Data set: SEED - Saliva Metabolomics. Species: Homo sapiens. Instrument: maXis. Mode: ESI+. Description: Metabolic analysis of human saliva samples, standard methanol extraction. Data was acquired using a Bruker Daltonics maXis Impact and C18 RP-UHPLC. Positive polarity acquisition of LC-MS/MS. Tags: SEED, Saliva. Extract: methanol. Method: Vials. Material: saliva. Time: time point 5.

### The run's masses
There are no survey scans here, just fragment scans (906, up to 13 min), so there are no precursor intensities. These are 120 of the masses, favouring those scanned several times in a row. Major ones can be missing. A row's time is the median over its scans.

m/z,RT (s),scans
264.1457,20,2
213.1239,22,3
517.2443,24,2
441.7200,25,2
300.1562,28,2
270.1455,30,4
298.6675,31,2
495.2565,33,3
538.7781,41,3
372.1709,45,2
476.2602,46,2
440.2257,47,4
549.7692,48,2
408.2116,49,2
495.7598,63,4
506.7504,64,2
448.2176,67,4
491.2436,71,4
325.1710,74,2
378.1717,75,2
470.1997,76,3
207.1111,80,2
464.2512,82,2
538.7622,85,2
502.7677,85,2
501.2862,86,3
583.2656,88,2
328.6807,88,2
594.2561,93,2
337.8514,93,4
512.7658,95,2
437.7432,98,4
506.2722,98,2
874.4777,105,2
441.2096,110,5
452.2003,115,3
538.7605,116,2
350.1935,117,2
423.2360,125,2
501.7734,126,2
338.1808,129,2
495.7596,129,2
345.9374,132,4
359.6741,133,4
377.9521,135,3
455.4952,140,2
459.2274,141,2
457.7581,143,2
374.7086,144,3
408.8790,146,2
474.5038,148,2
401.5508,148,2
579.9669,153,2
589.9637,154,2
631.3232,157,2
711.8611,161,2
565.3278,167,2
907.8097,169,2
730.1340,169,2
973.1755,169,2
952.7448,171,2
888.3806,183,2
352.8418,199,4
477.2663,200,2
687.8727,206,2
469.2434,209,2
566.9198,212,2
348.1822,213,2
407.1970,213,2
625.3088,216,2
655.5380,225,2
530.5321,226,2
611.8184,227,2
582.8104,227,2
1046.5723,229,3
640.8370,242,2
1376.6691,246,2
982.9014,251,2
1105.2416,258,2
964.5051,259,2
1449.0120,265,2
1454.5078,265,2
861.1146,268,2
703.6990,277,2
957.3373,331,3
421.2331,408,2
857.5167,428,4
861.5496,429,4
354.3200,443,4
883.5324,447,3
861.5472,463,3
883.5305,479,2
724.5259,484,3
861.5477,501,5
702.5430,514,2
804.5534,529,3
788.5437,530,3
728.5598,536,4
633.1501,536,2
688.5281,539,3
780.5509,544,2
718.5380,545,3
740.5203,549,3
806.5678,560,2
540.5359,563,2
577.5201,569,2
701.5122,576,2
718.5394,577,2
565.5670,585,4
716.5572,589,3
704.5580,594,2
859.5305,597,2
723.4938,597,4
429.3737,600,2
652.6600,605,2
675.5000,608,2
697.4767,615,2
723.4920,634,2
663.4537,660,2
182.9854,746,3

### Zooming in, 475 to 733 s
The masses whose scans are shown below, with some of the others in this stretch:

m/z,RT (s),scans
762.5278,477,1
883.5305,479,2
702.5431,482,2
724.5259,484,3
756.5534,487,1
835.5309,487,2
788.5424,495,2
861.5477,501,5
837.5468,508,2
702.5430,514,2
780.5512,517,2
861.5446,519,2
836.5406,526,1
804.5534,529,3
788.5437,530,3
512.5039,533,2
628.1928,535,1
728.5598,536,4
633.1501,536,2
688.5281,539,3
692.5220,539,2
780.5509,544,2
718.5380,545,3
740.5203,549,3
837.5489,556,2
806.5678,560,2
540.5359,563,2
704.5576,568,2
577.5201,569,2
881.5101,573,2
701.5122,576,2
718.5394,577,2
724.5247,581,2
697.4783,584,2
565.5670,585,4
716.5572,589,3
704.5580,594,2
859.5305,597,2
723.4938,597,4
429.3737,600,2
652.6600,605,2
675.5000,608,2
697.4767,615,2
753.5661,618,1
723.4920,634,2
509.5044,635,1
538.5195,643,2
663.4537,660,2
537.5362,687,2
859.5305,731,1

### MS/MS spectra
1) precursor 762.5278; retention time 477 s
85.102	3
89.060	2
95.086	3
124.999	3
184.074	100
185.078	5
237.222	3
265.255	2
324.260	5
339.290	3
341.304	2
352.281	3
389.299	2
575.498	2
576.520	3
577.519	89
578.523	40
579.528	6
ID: Lipid: PS 34:1 (C40H76NO10P, [M+H]+).
Fragment ions: 577.519: C37H69O4+

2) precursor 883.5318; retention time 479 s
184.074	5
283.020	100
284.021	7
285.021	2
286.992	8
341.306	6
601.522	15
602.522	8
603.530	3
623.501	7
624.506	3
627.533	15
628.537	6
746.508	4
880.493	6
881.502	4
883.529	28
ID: Ion C45H81NaO13P+, likely [M+Na]+ of C45H81O13P; structure open. Class: Glycerophospholipids.
Fragment ions: 341.306: C21H41O3+; 601.522: C39H69O4+; 883.529: C45H81NaO13P+ precursor

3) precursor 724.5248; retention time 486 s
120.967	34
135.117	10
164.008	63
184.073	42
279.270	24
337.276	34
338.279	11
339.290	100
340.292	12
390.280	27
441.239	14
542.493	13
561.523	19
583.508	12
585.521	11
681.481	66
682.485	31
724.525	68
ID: The ion is C39H76NNaO7P+. Class: Glycerophospholipids.
Fragment ions: 135.117: C10H15+; 164.008: C2H8NNaO4P+; 279.270: C19H35O+; 339.290: C21H39O3+; 441.239: C21H39NaO6P+; 583.508: C37H68NaO3+; 585.521: C37H70NaO3+; 681.481: C37H71NaO7P+ (C2H5N lost); 724.525: C39H76NNaO7P+ precursor

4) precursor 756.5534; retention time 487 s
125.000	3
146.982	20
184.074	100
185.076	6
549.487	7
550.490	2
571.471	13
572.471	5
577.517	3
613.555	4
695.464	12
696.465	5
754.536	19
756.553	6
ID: Ion C42H79NO8P+, likely [M+H]+ of C42H78NO8P; structure open. Class: Glycerophospholipids.
Fragment ions: 184.074: C5H15NO4P+; 549.487: C35H65O4+; 571.471: C37H63O4+; 572.471: C36H62NO4+; 613.555: C41H73O3+; 756.553: C42H79NO8P+ precursor

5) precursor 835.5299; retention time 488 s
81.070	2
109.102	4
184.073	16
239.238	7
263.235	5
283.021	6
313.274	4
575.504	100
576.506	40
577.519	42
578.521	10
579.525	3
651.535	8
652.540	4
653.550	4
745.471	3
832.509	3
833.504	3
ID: Ion C43H80O13P+, likely [M+H]+ of C43H79O13P; structure open. Class: Glycerophospholipids.
Fragment ions: 239.238: C16H31O+; 283.021: C8H12O9P+; 575.504: C37H67O4+; 577.519: C37H69O4+; 651.535: C36H76O7P+

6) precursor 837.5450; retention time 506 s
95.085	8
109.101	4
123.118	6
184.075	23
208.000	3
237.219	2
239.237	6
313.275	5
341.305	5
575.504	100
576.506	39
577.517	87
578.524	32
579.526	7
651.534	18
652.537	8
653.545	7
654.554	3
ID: Best ion formula, uncertain: C43H82O13P+.
Fragment ions: 95.085: C7H11+; 239.237: C16H31O+; 313.275: C19H37O3+; 341.305: C21H41O3+; 575.504: C37H67O4+; 577.517: C37H69O4+; 651.534: C36H76O7P+; 653.545: C36H78O7P+

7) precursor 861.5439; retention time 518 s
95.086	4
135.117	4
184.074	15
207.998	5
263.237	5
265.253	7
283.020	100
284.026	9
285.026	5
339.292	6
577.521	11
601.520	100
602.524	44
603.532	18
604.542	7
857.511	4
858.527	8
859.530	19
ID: Ion C45H82O13P+, likely [M+H]+ of C45H81O13P; structure open.
Fragment ions: 95.086: C7H11+; 135.117: C10H15+; 263.237: C18H31O+; 265.253: C18H33O+; 283.020: C8H12O9P+; 339.292: C21H39O3+; 577.521: C37H69O4+; 601.520: C39H69O4+; 603.532: C39H71O4+

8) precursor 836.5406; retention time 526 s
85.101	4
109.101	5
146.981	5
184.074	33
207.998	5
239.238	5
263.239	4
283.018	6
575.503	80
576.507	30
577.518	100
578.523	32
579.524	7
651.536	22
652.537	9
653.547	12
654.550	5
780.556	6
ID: Ion C46H79NO10P+, likely [M+H]+ of C46H78NO10P; structure open. Class: Glycerophospholipids.
Fragment ions: 85.101: C6H13+; 109.101: C8H13+; 184.074: C5H15NO4P+; 239.238: C16H31O+; 263.239: C18H31O+; 575.503: C37H67O4+; 577.518: C37H69O4+; 780.556: C44H79NO8P+ (C2O2 lost)

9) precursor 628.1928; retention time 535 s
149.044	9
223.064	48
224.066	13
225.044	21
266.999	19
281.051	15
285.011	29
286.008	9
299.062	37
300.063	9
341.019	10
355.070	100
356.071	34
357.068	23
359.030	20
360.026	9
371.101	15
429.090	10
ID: Level 4: C27H34NO16+.
Fragment ions: 149.044: C5H9O5+; 223.064: C14H9NO2+•; 225.044: C13H7NO3+•; 266.999: C7H7O11+; 281.051: C9H13O10+; 285.011: C10H7NO9+•; 299.062: C9H15O11+; 357.068: C11H17O13+; 359.030: C16H9NO9+•; 371.101: C19H17NO7+•

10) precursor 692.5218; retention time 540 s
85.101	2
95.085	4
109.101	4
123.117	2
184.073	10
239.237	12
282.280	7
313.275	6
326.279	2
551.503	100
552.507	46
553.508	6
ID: The ion is C37H75NO8P+. Class: Glycerophospholipids.
Fragment ions: 95.085: C7H11+; 109.101: C8H13+; 184.073: C5H15NO4P+; 239.237: C16H31O+; 282.280: C18H36NO+; 313.275: C19H37O3+; 551.503: C35H67O4+

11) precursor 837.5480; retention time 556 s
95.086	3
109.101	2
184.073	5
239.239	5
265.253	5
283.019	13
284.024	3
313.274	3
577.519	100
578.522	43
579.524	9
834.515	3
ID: Ion C43H82O13P+, likely [M+H]+ of C43H81O13P; structure open.
Fragment ions: 265.253: C18H33O+; 283.019: C8H12O9P+; 577.519: C37H69O4+

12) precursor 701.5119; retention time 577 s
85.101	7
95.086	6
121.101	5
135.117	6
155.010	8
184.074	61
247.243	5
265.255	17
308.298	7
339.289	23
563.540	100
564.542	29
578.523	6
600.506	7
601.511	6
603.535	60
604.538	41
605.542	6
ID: Losses from the precursor: H3PO4 to 603.535. Small ions: 135.117 C10H15+, 121.101 C9H13+, 95.086 C7H11+, 85.101 C6H13+. No formula scored well. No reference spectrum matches.

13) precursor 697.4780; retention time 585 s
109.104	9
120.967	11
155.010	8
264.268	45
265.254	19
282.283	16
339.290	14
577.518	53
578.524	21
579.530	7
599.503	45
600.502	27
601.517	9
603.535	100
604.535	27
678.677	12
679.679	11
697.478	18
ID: Best ion formula, uncertain: C37H71NaO8P+. Much of the strong signal is not assigned to this ion.

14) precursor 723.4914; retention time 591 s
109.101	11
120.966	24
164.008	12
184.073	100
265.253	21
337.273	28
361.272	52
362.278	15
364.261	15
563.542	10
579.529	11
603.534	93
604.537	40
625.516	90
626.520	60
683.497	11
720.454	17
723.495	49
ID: Losses from the precursor: H3PO4 to 625.516. Small ions: 109.101 C8H13+. No formula scored well. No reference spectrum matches.

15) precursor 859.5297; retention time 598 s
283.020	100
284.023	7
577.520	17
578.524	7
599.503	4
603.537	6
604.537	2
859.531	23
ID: Ion C43H81NaO13P+, likely [M+Na]+ of C43H81O13P; structure open. Class: Glycerophospholipids.

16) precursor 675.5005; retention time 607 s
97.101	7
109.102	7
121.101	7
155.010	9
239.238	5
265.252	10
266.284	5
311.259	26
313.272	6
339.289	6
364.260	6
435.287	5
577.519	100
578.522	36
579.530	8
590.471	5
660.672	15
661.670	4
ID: Small ions: 121.101 C9H13+, 109.102 C8H13+, 97.101 C7H13+. No formula scored well. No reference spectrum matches.

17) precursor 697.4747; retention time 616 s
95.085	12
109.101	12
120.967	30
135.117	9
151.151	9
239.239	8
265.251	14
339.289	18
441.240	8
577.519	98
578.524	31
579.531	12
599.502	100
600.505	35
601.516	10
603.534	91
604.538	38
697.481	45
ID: Best ion formula, uncertain: C37H71NaO8P+.
Fragment ions: 95.085: C7H11+; 109.101: C8H13+; 135.117: C10H15+; 239.239: C16H31O+; 265.251: C16H34NaO+; 441.240: C21H39NaO6P+; 577.519: C35H70NaO4+; 599.502: C37H68NaO4+ (H3PO4 lost); 601.516: C37H70NaO4+ (HO4P lost); 697.481: C37H71NaO8P+ precursor

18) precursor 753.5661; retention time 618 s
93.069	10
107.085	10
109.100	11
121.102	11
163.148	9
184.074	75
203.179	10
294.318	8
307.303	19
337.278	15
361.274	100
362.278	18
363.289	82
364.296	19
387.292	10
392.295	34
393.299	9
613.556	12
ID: Best ion formula, uncertain: C43H79NO7P+. Class: Glycerophospholipids. The selected precursor is its M+1 isotope peak.

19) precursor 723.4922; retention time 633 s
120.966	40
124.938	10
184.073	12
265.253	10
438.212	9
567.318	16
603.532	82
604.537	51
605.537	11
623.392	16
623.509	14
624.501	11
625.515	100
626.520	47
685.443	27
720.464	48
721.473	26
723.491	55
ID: Ion C39H73NaO8P+, likely [M+Na]+ of C39H73O8P; structure open. Class: Glycerophospholipids.
Fragment ions: 265.253: C18H33O+; 603.532: C37H72NaO4+; 625.515: C39H70NaO4+ (H3PO4 lost); 723.491: C39H73NaO8P+ precursor

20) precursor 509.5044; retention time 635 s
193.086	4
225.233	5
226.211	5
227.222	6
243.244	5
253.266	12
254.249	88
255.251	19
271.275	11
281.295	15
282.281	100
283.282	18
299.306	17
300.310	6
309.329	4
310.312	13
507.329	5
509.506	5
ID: Ion C32H65N2O2+, likely [M+H]+ of C32H64N2O2; structure open. Class: Fatty Acyls.
Possible structures for C32H64N2O2 [M+H]+ (probability): N-[2-(tetradecanoylamino)ethyl]hexadecanamide, CCCCCCCCCCCCCCCC(=O)NCCNC(=O)CCCCCCCCCCCCC (0.50); something else (0.50)
Fragment ions: 225.233: C14H29N2+; 243.244: C14H31N2O+; 253.266: C16H33N2+; 254.249: C16H32NO+; 271.275: C16H35N2O+; 281.295: C18H37N2+; 282.281: C18H36NO+; 299.306: C18H39N2O+; 309.329: C20H41N2+; 310.312: C20H40NO+; 509.506: C32H65N2O2+ precursor

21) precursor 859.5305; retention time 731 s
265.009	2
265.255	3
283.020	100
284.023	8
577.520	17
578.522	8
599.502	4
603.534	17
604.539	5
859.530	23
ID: Ion C43H81NaO13P+, likely [M+Na]+ of C43H81O13P; structure open. Class: Glycerophospholipids.

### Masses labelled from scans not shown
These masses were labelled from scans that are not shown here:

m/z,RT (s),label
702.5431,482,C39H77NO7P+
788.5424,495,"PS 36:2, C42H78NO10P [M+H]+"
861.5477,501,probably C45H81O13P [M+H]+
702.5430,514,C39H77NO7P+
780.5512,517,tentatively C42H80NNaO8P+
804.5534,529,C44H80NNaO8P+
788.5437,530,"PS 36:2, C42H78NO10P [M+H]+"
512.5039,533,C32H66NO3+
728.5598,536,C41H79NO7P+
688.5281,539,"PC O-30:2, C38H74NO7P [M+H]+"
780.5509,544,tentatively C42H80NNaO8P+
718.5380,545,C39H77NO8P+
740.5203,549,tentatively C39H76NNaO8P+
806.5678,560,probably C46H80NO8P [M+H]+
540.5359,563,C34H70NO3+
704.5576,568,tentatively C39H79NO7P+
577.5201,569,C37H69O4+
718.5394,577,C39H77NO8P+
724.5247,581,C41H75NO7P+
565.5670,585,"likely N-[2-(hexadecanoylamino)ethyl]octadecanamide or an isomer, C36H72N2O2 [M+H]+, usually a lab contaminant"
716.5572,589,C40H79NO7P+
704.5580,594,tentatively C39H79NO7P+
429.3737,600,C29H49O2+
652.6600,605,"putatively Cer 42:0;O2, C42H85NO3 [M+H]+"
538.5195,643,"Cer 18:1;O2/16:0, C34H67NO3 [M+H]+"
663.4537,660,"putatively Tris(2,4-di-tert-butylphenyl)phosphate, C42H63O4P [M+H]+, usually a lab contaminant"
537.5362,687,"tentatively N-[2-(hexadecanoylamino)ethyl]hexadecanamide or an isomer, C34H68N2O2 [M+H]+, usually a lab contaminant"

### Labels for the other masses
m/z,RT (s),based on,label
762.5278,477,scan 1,"PS 34:1, C40H76NO10P [M+H]+"
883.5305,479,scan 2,probably C45H81O13P [M+Na]+
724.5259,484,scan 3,C39H76NNaO7P+
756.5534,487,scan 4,probably C42H78NO8P [M+H]+
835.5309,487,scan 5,probably C43H79O13P [M+H]+
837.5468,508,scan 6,tentatively C43H82O13P+
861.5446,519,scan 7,probably C45H81O13P [M+H]+
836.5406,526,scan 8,probably C46H78NO10P [M+H]+
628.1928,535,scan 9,C27H34NO16+
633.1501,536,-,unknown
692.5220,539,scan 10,C37H75NO8P+
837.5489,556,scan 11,probably C43H81O13P [M+H]+
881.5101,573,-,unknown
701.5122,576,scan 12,unknown
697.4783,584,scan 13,tentatively C37H71NaO8P+ (the spectrum may be mixed)
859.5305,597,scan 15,probably C43H81O13P [M+Na]+
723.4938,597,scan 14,unknown
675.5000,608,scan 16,unknown
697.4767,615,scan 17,tentatively C37H71NaO8P+
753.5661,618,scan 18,perhaps an isotope peak of C43H79NO7P+
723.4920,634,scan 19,probably C39H73O8P [M+Na]+
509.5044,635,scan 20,probably C32H64N2O2 [M+H]+
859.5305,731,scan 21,probably C43H81O13P [M+Na]+